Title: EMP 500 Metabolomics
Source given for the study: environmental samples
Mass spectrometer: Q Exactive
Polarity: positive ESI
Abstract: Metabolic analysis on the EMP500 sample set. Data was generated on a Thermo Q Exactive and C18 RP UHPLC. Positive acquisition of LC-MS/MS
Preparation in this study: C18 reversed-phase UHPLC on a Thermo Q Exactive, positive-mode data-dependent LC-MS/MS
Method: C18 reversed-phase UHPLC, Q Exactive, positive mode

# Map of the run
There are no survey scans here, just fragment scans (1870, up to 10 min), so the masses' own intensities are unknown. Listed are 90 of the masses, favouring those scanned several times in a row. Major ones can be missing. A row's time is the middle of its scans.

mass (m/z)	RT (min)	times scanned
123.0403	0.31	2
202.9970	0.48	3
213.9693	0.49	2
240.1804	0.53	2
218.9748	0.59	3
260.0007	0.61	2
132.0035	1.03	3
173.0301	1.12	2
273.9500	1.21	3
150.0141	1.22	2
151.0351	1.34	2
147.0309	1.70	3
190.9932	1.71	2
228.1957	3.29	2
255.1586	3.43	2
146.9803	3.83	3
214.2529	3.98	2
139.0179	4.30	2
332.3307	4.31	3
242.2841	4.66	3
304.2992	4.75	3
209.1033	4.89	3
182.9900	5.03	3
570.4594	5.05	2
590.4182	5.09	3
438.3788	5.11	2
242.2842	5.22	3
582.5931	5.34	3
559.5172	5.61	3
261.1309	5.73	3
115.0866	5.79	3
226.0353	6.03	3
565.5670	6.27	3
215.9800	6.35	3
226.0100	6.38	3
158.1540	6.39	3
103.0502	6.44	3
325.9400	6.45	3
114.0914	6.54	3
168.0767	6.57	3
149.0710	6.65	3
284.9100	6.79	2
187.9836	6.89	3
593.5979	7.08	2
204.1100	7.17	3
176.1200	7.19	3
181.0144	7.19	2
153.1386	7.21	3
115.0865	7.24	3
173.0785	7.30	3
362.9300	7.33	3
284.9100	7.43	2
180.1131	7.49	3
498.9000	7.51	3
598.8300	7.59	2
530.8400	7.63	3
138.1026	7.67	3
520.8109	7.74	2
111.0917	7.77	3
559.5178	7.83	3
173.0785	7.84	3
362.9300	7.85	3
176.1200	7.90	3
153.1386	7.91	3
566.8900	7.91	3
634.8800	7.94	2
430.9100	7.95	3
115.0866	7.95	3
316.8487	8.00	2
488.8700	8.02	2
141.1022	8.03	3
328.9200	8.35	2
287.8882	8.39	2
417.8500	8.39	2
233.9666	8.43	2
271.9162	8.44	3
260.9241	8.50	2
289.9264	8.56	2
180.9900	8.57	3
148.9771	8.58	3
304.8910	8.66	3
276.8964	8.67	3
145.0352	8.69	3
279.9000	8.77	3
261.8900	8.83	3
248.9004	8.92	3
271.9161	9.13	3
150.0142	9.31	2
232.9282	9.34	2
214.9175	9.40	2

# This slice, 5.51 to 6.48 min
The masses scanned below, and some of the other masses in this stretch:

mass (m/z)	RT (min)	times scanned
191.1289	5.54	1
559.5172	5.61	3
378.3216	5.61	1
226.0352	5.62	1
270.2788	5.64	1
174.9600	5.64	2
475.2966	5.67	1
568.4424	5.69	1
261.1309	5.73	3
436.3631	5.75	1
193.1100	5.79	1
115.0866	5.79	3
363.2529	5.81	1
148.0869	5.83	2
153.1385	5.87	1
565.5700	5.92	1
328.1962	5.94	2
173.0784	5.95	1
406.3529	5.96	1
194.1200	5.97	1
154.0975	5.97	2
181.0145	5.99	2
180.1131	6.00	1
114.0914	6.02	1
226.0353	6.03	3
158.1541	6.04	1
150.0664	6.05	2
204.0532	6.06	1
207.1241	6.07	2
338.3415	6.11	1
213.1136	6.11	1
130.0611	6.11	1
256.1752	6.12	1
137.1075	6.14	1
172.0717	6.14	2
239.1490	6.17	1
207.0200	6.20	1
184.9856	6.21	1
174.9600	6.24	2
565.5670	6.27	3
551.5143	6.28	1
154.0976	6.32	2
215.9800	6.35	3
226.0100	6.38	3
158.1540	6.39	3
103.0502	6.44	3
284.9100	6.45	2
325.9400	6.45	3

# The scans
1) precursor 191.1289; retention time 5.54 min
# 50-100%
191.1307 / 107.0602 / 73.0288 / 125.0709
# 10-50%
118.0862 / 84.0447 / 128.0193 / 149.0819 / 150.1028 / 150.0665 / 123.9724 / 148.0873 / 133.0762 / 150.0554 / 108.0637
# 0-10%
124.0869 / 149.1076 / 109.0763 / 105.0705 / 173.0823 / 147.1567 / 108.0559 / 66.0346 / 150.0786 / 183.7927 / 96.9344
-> Tentative composition C10H15N4+. The call may need more than this one scan.

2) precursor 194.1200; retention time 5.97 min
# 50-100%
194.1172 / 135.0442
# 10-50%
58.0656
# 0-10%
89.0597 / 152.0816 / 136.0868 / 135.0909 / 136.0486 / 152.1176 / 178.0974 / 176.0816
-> C11H16NO2+; most likely C11H15NO2 as [M+H]+. No structure assigned. Confidence 0.89.
Peaks: 194.1172: precursor | 135.0442: C8H7O2+ (C3H9N lost) | 58.0656: C3H8N+ (C8H8O2 lost)

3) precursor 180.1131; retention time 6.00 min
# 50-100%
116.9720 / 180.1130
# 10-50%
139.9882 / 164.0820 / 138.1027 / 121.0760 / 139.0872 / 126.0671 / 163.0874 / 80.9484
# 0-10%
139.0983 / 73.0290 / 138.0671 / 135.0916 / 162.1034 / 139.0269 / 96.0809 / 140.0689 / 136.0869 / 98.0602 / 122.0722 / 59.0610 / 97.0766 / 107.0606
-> C9H14N3O+; most likely C9H13N3O as [M+H]+. No structure assigned.

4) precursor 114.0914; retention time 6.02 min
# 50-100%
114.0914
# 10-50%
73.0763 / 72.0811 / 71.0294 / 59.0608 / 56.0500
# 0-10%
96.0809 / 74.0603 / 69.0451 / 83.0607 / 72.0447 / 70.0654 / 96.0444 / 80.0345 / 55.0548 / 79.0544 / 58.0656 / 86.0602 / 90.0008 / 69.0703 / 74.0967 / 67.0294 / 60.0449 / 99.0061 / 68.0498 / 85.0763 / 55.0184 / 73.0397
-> C6H12NO+; most likely C6H11NO as [M+H]+. No structure assigned.

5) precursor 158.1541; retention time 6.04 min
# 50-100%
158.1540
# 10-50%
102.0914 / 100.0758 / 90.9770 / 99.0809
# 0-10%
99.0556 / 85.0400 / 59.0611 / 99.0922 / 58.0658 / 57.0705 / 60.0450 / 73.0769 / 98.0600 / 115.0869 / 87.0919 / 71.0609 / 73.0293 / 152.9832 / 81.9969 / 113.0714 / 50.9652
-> Composition C9H20NO+; not identified further. This scan alone may not settle the call. Confidence 0.96.
Possible structures (probability): 4-(tert-butylamino)pentan-2-one, CC(=O)CC(C)NC(C)(C)C as [M+H]+, p=5% | trimethyl-(4-methyl-2-oxopentyl)azanium, CC(C)CC(=O)C[N+](C)(C)C as [M]+, p=5% | not listed, p=90%
Peaks: 158.1540: precursor | 102.0914: C5H12NO+ (C4H8 lost) | 100.0758: C5H10NO+ (C4H10 lost) | 99.0809: C6H11O+ (C3H9N lost) | 60.0450: C2H6NO+ (C7H14 lost) | 58.0658: C3H8N+ (C6H12O lost) | 57.0705: C4H9+ (C5H11NO lost)

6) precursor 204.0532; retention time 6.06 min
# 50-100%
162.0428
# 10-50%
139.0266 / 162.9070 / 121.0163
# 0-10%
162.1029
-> C8H11KN3O+; most likely C8H11N3O as [M+K]+. No structure assigned. Another ion of the same compound would help confirm this. Confidence 0.81.
Peaks: 162.0428: C6H9KN3+ (C2H2O lost) | 139.0266: C4H8KN2O+ (C4H3N lost) | 121.0163: C4H6KN2+ (C4H5NO lost)

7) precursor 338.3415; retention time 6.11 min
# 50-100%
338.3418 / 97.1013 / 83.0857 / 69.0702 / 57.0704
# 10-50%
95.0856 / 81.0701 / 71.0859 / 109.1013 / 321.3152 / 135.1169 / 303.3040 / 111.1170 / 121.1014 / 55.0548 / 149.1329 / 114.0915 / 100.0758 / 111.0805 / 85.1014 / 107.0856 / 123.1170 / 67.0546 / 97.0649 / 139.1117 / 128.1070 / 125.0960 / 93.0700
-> C22H44NO+; most likely C22H43NO as [M+H]+. No structure assigned. Confidence 0.95. Class: Fatty Acyls.
Peaks: 338.3418: precursor | 321.3152: C22H41O+ (NH3 lost) | 303.3040: C22H39+ (H2O + NH3 lost) | 149.1329: C11H17+ | 139.1117: C9H15O+ (C13H29N lost) | 135.1169: C10H15+ | 128.1070: C7H14NO+ | 125.0960: C8H13O+ | 123.1170: C9H15+ | 121.1014: C9H13+ | 114.0915: C6H12NO+ | 111.1170: C8H15+ | 111.0805: C7H11O+ | 109.1013: C8H13+ | 107.0856: C8H11+ | 100.0758: C5H10NO+ | 97.1013: C7H13+ | 97.0649: C6H9O+ | 95.0856: C7H11+ | 93.0700: C7H9+ | 85.1014: C6H13+ | 83.0857: C6H11+ | 81.0701: C6H9+ | 71.0859: C5H11+ | 69.0702: C5H9+ | 67.0546: C5H7+ | 57.0704: C4H9+ | 55.0548: C4H7+

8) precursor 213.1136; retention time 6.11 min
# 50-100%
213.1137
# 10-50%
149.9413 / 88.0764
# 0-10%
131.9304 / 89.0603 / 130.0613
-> Reads as inorganic or metal-containing ion. This scan alone may not settle the call. Confidence 0.78.

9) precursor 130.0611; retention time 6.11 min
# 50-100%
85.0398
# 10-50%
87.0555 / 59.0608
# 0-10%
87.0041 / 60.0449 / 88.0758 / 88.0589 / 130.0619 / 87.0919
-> C4H8N3O2+; most likely C4H7N3O2 as [M+H]+. No structure assigned. Confidence 0.85.
Peaks: 130.0619: precursor | 87.0555: C3H7N2O+ (HNCO lost) | 85.0398: C3H5N2O+ (CH3NO lost) | 60.0449: C2H6NO+ (C2H2N2O lost) | 59.0608: C2H7N2+ (C2HNO2 lost)

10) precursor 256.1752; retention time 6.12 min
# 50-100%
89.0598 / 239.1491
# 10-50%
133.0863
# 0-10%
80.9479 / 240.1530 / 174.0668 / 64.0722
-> [M+NH4]+ of C10H22O6, probably pentaethylene glycol, OCCOCCOCCOCCOCCO. Confidence 0.89. Class: Organooxygen compounds.
Possible structures for C10H22O6 [M+NH4]+ (probability): pentaethylene glycol, OCCOCCOCCOCCOCCO, p=89% | not listed, p=11%
Peaks: 239.1491: C10H23O6+ (NH3 lost) | 133.0863: C6H13O3+ from *CCOCCOCCO | 89.0598: C4H9O2+ from *CCOCCO

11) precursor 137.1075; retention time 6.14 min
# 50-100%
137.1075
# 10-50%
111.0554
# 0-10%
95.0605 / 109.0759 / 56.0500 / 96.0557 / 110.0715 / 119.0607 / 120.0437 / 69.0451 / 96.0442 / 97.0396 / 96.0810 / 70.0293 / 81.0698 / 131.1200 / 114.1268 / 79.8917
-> Composition C8H13N2+; not identified further.

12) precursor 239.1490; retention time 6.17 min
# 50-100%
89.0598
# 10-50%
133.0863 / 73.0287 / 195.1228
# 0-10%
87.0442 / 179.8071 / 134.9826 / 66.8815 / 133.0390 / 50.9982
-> [M+H]+ of C10H22O6, probably pentaethylene glycol, OCCOCCOCCOCCOCCO. Confidence 0.87. Class: Organooxygen compounds.
Possible structures for C10H22O6 [M+H]+ (probability): pentaethylene glycol, OCCOCCOCCOCCOCCO, p=87% | not listed, p=13%
Peaks: 195.1228: C8H19O5+ (C2H4O lost) | 133.0863: C6H13O3+ from *CCOCCOCCO | 89.0598: C4H9O2+ from *CCOCCO | 87.0442: C4H7O2+ | 73.0287: C3H5O2+

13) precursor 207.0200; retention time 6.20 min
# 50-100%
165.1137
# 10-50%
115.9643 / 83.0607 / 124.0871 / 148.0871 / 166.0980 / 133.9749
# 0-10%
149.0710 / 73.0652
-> Unassigned.

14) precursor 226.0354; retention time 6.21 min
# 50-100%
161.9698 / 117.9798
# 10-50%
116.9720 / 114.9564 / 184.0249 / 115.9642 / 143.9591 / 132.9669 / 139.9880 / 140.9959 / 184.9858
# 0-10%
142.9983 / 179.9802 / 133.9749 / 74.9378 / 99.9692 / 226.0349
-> Reads as inorganic or metal-containing ion. Confidence 0.80.

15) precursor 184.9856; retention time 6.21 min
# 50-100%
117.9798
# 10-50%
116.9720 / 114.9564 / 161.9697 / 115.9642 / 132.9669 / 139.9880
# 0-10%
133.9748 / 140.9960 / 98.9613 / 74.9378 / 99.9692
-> Reads as inorganic or metal-containing ion. Confidence 0.80.

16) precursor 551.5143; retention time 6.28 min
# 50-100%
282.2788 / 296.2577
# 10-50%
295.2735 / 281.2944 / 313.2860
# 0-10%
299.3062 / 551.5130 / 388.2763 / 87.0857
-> Tentative composition C34H67N2O3+. Confidence 0.84.
Peaks: 551.5130: precursor | 313.2860: C18H37N2O2+ | 299.3062: C18H39N2O+ | 296.2577: C18H34NO2+ | 295.2735: C18H35N2O+ | 282.2788: C18H36NO+ | 281.2944: C18H37N2+

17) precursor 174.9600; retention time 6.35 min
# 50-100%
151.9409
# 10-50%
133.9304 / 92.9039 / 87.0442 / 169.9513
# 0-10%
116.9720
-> Reads as inorganic or metal-containing ion. Confidence 0.80.

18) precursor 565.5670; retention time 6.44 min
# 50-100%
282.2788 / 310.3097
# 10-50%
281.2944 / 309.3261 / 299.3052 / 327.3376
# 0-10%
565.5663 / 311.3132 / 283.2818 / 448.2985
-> [M+H]+ of C36H72N2O2; probably N-[2-(hexadecanoylamino)ethyl]octadecanamide, CCCCCCCCCCCCCCCCCC(=O)NCCNC(=O)CCCCCCCCCCCCCCC or a near isomer. Confidence 0.73. Class: Fatty Acyls.
Peaks: 565.5663: precursor | 327.3376: C20H43N2O+ | 310.3097: C20H40NO+ | 309.3261: C20H41N2+ | 299.3052: C18H39N2O+ | 282.2788: C18H36NO+ | 281.2944: C18H37N2+

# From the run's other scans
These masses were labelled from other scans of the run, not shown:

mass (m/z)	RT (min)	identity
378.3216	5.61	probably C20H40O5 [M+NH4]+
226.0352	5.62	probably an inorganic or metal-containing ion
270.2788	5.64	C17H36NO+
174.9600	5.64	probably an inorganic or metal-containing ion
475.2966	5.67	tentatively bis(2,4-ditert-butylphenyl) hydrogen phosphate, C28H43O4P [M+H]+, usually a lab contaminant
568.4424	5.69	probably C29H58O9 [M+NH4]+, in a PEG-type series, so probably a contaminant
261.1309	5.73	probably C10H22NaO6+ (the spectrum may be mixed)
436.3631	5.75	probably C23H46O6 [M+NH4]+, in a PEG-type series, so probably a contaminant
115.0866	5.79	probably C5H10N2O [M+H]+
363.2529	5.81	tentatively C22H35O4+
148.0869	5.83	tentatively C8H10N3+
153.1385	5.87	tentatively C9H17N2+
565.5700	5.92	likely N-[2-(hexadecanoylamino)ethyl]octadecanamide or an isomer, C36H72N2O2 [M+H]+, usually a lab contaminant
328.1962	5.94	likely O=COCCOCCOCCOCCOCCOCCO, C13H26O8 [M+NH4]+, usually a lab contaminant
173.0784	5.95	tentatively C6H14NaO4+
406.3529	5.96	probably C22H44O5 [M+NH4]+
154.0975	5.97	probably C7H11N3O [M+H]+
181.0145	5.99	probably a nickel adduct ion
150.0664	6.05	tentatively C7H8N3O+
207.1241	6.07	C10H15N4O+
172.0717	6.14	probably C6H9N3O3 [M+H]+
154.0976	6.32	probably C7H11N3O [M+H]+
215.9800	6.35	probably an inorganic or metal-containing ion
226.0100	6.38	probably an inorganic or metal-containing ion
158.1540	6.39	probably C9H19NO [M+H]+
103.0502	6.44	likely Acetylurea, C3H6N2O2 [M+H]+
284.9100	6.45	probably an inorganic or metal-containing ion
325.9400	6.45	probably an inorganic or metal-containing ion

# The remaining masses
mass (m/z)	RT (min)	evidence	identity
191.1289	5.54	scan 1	tentatively C10H15N4+
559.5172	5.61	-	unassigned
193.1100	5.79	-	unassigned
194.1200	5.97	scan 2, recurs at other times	probably C11H15NO2 [M+H]+ (perhaps background, or a peak's tail)
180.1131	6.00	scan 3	probably C9H13N3O [M+H]+
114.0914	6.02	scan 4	probably C6H11NO [M+H]+
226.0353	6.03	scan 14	probably an inorganic or metal-containing ion
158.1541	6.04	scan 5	probably C9H20NO+
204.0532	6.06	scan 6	probably C8H11N3O [M+K]+
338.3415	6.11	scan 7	probably C22H43NO [M+H]+
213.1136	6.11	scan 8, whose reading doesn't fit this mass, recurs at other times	unassigned (perhaps background, or a peak's tail)
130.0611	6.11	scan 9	probably C4H7N3O2 [M+H]+
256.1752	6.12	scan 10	likely pentaethylene glycol, C10H22O6 [M+NH4]+, usually a lab contaminant
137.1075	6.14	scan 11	probably C8H13N2+
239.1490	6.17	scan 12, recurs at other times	likely pentaethylene glycol, C10H22O6 [M+H]+, usually a lab contaminant (perhaps background, or a peak's tail)
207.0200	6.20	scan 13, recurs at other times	unassigned (perhaps background, or a peak's tail)
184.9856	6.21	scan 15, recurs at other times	probably an inorganic or metal-containing ion (perhaps background, or a peak's tail)
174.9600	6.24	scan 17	probably an inorganic or metal-containing ion
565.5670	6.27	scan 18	likely N-[2-(hexadecanoylamino)ethyl]octadecanamide or an isomer, C36H72N2O2 [M+H]+, usually a lab contaminant
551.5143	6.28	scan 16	tentatively C34H67N2O3+